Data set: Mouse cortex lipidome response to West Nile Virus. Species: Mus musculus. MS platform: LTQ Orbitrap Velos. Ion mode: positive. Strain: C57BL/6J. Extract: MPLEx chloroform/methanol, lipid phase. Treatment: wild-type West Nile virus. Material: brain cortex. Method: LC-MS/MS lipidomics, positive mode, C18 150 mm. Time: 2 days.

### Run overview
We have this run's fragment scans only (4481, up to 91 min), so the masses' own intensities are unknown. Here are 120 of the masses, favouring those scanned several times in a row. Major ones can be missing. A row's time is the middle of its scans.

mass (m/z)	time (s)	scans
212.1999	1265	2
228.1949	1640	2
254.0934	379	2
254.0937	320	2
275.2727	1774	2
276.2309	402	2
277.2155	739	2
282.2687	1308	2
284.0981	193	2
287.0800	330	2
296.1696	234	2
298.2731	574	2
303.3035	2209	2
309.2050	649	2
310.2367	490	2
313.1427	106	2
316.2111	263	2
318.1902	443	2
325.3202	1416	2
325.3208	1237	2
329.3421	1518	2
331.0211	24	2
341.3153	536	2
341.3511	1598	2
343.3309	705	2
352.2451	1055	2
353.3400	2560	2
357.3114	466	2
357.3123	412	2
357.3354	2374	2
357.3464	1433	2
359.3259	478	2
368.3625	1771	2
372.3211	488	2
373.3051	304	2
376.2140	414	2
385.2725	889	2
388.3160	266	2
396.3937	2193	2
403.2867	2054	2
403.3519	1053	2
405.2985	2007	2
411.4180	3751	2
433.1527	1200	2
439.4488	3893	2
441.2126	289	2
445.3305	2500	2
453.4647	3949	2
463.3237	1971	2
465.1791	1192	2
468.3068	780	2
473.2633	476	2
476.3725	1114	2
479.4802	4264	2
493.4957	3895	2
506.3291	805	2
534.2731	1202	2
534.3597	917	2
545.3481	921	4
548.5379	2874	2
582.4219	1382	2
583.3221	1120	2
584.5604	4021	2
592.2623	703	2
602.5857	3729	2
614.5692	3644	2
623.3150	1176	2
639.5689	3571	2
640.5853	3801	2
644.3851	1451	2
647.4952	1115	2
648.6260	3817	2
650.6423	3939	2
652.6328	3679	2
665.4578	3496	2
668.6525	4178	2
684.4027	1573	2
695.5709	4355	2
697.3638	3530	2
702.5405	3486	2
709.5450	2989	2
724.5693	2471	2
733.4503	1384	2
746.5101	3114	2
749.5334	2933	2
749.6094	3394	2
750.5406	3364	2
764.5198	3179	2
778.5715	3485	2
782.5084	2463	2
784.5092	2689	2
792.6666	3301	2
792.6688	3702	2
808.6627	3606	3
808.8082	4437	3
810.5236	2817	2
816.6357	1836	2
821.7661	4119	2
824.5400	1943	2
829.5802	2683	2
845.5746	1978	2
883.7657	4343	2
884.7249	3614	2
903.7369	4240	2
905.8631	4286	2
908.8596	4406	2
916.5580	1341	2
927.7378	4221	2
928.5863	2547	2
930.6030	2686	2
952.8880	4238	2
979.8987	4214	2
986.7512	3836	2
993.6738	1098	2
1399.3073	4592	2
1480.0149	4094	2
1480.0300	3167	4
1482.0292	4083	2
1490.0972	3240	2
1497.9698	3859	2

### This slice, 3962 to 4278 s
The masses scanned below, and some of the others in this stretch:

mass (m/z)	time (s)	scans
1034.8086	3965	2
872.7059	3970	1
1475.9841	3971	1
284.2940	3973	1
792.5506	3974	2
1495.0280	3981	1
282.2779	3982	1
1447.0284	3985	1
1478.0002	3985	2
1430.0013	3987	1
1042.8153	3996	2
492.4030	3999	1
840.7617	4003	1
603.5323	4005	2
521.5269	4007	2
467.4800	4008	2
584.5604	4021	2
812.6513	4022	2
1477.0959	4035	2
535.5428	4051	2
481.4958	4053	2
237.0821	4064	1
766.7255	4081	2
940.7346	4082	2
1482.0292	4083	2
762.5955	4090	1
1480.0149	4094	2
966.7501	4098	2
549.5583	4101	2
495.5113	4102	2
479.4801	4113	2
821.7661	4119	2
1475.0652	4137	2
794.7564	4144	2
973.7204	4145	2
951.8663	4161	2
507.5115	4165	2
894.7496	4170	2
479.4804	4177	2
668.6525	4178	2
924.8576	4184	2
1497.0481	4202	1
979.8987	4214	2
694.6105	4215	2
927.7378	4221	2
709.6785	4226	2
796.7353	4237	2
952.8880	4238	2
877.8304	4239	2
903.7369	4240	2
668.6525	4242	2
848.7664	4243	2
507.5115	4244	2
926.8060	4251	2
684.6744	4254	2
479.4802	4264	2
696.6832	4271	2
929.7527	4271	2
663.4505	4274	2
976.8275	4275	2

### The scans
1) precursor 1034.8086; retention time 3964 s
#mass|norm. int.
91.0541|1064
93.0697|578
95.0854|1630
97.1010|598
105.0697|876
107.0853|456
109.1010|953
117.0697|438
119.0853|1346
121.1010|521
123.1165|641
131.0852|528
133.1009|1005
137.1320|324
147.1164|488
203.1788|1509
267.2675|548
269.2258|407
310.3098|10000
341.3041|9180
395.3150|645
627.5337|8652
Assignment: Low-mass fragments fit 133.1009 C10H13+, 131.0852 C10H11+, 123.1165 C9H15+, 121.1010 C9H13+, 119.0853 C9H11+, 109.1010 C8H13+, 105.0697 C8H9+, 97.1010 C7H13+, 95.0854 C7H11+, 93.0697 C7H9+, 91.0541 C7H7+.

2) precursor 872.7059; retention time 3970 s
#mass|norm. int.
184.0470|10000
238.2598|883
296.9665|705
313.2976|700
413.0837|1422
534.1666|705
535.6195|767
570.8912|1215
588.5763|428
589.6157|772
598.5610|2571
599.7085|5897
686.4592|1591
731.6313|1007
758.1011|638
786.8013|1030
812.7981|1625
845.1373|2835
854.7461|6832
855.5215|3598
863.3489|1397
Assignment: Best ion formula, uncertain: C50H99NO8P+. This scan alone may not settle the call.

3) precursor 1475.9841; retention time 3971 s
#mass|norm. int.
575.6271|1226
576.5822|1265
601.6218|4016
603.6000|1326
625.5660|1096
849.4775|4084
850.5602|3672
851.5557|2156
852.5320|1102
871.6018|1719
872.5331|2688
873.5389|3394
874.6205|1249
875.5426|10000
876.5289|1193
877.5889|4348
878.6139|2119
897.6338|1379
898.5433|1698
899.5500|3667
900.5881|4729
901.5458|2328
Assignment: Best ion formula, uncertain: C81H146NaO17P2+. This scan alone may not settle the call. Much of the strong signal is not assigned to this ion.

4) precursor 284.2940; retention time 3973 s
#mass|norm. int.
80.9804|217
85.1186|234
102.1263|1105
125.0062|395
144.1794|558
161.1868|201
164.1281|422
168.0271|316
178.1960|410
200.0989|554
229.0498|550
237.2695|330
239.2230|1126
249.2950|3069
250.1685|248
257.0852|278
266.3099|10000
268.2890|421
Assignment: Best ion formula, uncertain: C18H38NO+. Much of the strong signal is not assigned to this ion.

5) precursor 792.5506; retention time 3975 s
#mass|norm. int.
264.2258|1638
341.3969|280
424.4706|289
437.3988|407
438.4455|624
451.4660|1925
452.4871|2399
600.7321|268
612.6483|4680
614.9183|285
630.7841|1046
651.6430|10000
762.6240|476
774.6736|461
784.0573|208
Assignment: Best ion formula, uncertain: C45H79NO8P+. Much of the strong signal is not assigned to this ion.

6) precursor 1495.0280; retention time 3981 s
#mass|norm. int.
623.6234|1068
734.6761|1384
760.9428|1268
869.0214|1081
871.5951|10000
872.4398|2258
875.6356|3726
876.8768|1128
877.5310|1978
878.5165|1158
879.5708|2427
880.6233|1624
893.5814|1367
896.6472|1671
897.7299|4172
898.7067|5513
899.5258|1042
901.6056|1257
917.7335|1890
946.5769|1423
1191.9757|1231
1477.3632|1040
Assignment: Best ion formula, uncertain: C81H151NNaO17P2+. Another ion of the same compound would help confirm this. Much of the strong signal is not assigned to this ion.

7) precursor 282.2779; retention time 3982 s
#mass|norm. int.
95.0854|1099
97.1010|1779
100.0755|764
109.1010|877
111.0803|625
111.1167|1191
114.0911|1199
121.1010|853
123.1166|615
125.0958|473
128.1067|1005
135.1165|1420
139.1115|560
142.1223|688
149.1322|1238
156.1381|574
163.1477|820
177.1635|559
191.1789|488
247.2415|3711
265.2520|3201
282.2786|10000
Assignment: Tentatively the lipid FA 18:1 amide (C18H35NO, [M+H]+).
Peak formulas, by exact mass:
m/z 282.2786 precursor
m/z 265.2520 C18H33O+
m/z 247.2415 C18H31+
m/z 156.1381 C9H18NO+
m/z 149.1322 C11H17+
m/z 142.1223 C8H16NO+
m/z 139.1115 C9H15O+
m/z 135.1165 C10H15+
m/z 128.1067 C7H14NO+
m/z 125.0958 C8H13O+
m/z 123.1166 C9H15+
m/z 121.1010 C9H13+
m/z 114.0911 C6H12NO+
m/z 111.1167 C8H15+
m/z 111.0803 C7H11O+
m/z 109.1010 C8H13+
m/z 100.0755 C5H10NO+
m/z 97.1010 C7H13+
m/z 95.0854 C7H11+

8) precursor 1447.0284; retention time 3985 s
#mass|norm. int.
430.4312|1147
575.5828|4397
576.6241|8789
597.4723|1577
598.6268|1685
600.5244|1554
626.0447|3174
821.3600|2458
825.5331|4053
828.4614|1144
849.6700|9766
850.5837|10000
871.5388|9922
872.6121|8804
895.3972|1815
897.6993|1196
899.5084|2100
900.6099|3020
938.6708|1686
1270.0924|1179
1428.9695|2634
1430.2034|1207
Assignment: Best ion formula, uncertain: C79H150NO17P2+. Another ion of the same compound would help confirm this. Much of the strong signal is not assigned to this ion.

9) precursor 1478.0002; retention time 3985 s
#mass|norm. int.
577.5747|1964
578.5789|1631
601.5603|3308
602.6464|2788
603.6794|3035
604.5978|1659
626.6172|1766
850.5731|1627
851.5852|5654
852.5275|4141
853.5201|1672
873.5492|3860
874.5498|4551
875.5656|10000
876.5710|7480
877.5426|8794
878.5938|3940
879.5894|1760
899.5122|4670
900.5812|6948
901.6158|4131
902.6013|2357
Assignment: Best ion formula, uncertain: C81H148NaO17P2+. This scan alone may not settle the call. Much of the strong signal is not assigned to this ion.

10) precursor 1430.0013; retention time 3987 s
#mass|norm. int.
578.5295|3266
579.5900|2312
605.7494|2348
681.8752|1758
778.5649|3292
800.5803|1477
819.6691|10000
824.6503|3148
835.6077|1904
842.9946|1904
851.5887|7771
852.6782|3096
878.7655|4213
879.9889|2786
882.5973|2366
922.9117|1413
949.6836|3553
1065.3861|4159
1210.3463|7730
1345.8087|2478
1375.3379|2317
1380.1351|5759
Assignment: Best ion formula, uncertain: C79H147O17P2+. Another ion of the same compound would help confirm this. Much of the strong signal is not assigned to this ion.

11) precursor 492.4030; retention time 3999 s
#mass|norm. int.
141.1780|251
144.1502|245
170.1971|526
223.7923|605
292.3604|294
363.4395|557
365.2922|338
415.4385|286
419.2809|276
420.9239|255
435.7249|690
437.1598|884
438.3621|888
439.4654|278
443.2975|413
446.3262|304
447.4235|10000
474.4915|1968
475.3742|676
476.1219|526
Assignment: Best ion formula, uncertain: C30H54NO4+. This scan alone may not settle the call. Much of the strong signal is not assigned to this ion.

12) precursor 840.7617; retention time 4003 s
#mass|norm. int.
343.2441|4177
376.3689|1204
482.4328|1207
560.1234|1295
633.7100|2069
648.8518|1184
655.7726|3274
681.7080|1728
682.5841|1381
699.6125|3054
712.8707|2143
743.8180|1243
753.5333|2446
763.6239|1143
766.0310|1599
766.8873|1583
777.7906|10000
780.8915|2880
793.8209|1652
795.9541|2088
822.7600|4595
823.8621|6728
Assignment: Best ion formula, uncertain: C51H102NO7+.

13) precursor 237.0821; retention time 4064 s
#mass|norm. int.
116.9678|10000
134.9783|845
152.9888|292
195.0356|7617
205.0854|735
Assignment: Likely inorganic or metal-containing ion.

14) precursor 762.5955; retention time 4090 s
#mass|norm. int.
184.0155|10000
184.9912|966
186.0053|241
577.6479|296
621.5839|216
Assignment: Tentatively the lipid PE 37:0 (C42H84NO8P, [M+H]+).
Peak formulas, by exact mass:
m/z 184.0155 C7H7NO3P+

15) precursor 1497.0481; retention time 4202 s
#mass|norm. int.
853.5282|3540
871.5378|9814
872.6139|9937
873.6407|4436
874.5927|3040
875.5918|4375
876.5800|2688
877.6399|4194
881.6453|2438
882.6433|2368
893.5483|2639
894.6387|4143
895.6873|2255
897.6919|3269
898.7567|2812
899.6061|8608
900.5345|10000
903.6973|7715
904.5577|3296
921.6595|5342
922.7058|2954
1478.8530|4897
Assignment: Best ion formula, uncertain: C81H153NNaO17P2+. Another ion of the same compound would help confirm this. Much of the strong signal is not assigned to this ion.

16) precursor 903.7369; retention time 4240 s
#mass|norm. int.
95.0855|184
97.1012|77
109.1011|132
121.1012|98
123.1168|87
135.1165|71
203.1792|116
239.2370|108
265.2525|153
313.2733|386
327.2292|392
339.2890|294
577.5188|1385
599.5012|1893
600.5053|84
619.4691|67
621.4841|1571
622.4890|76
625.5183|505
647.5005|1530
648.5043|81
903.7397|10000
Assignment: C57H100NaO6+; most likely C57H100O6 as [M+Na]+. No structure assigned.
Peak formulas, by exact mass:
m/z 903.7397 precursor
m/z 647.5005 C41H68NaO4+
m/z 577.5188 C37H69O4+
m/z 339.2890 C21H39O3+
m/z 327.2292 C20H32NaO2+
m/z 313.2733 C19H37O3+
m/z 265.2525 C18H33O+
m/z 239.2370 C16H31O+
m/z 203.1792 C15H23+
m/z 123.1168 C9H15+
m/z 121.1012 C9H13+
m/z 109.1011 C8H13+
m/z 97.1012 C7H13+
m/z 95.0855 C7H11+

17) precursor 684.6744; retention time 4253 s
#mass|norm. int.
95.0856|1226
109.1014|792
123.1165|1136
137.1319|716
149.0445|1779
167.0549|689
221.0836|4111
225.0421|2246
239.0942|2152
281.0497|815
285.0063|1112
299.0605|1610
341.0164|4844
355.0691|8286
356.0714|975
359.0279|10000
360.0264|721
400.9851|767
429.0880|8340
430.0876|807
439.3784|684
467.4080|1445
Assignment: Likely siloxane background ion.

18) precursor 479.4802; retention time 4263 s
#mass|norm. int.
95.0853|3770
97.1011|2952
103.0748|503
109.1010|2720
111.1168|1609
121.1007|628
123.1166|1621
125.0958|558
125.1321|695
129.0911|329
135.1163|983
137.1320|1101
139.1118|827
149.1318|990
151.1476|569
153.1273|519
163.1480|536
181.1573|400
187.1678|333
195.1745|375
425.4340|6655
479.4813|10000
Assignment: Best ion formula, uncertain: C32H63O2+.
Peak formulas, by exact mass:
m/z 479.4813 precursor
m/z 425.4340 C28H57O2+
m/z 195.1745 C13H23O+
m/z 163.1480 C12H19+
m/z 153.1273 C10H17O+
m/z 151.1476 C11H19+
m/z 149.1318 C11H17+
m/z 139.1118 C9H15O+
m/z 137.1320 C10H17+
m/z 135.1163 C10H15+
m/z 129.0911 C7H13O2+
m/z 125.1321 C9H17+
m/z 125.0958 C8H13O+
m/z 123.1166 C9H15+
m/z 121.1007 C9H13+
m/z 111.1168 C8H15+
m/z 109.1010 C8H13+
m/z 103.0748 C5H11O2+
m/z 97.1011 C7H13+
m/z 95.0853 C7H11+

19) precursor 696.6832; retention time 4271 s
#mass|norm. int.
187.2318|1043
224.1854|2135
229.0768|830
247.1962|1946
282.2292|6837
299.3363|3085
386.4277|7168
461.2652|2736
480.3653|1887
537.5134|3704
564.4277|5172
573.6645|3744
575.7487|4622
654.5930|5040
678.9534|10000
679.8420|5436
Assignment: Ion formula C44H90NO4+; adduct and structure open. This scan alone may not settle the call.

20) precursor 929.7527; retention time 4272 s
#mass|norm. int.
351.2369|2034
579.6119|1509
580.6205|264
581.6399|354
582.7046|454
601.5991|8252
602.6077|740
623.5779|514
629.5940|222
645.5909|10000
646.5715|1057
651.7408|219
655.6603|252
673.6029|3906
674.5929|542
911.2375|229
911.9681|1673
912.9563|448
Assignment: Ion formula C59H102NaO6+; adduct and structure open. This scan alone may not settle the call.

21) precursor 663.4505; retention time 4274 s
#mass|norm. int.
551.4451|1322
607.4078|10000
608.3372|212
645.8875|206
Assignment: Ion formula C42H64O4P+; adduct and structure open. This scan alone may not settle the call.

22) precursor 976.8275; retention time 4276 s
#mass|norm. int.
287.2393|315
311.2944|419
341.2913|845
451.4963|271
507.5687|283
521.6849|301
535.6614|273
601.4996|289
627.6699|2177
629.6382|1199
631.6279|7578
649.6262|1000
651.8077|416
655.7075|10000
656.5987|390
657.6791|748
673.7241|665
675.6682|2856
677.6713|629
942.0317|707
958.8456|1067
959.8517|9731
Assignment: Ion formula C63H110NO6+; adduct and structure open. Likely class: Glycerolipids.
Peak formulas, by exact mass:
m/z 675.6682 C48H85N+•
m/z 673.7241 C47H93O+
m/z 655.7075 C47H91+
m/z 649.6262 C46H81O+
m/z 311.2944 C20H39O2+

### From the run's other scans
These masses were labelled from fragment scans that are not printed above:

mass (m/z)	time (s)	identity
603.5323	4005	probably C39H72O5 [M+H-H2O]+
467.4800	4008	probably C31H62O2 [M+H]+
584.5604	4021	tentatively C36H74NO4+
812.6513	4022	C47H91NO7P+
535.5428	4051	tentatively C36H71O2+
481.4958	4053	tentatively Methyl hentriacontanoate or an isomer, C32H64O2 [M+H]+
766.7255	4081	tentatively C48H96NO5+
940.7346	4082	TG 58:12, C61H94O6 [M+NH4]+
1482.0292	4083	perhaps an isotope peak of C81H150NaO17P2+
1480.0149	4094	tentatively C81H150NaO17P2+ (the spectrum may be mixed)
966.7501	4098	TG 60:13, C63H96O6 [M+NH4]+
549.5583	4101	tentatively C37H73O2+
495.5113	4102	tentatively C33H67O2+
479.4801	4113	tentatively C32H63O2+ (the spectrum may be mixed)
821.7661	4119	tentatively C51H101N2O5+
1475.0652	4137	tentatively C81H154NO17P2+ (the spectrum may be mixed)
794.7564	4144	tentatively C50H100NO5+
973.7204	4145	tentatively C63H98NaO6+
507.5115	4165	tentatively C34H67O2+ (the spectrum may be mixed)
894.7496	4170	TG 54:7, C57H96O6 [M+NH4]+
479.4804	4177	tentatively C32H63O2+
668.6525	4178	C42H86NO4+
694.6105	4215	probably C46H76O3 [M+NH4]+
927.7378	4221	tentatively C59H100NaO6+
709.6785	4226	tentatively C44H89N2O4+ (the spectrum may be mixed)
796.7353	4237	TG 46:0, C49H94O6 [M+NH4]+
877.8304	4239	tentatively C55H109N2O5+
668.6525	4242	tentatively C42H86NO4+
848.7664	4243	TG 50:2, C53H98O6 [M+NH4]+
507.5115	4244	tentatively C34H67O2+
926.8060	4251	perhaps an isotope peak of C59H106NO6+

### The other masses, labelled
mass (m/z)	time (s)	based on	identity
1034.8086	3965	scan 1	unknown
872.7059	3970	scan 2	tentatively C50H99NO8P+
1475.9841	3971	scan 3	tentatively C81H146NaO17P2+ (the spectrum may be mixed)
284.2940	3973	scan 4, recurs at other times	tentatively C18H38NO+ (the spectrum may be mixed) (perhaps background, or a peak's tail)
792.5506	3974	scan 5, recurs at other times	tentatively C45H79NO8P+ (the spectrum may be mixed) (perhaps background, or a peak's tail)
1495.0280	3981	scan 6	tentatively C81H151NNaO17P2+ (the spectrum may be mixed)
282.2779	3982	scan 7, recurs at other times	tentatively FA 18:1 amide, C18H35NO [M+H]+, usually a lab contaminant (perhaps background, or a peak's tail)
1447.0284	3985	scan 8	tentatively C79H150NO17P2+ (the spectrum may be mixed)
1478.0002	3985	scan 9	tentatively C81H148NaO17P2+ (the spectrum may be mixed)
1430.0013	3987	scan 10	tentatively C79H147O17P2+ (the spectrum may be mixed)
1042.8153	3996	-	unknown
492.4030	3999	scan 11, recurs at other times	tentatively C30H54NO4+ (the spectrum may be mixed) (perhaps background, or a peak's tail)
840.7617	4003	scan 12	tentatively C51H102NO7+
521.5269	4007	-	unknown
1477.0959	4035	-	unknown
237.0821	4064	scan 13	probably an inorganic or metal-containing ion
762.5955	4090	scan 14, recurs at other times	tentatively PE 37:0, C42H84NO8P [M+H]+ (perhaps background, or a peak's tail)
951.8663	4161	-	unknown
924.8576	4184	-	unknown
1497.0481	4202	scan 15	tentatively C81H153NNaO17P2+ (the spectrum may be mixed)
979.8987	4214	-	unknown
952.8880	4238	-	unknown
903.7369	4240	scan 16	probably C57H100O6 [M+Na]+
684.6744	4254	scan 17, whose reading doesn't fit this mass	unknown
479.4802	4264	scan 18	tentatively C32H63O2+
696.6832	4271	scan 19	probably C44H90NO4+
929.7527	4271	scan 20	probably C59H102NaO6+
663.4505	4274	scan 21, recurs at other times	probably C42H64O4P+ (perhaps background, or a peak's tail)
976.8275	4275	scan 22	C63H110NO6+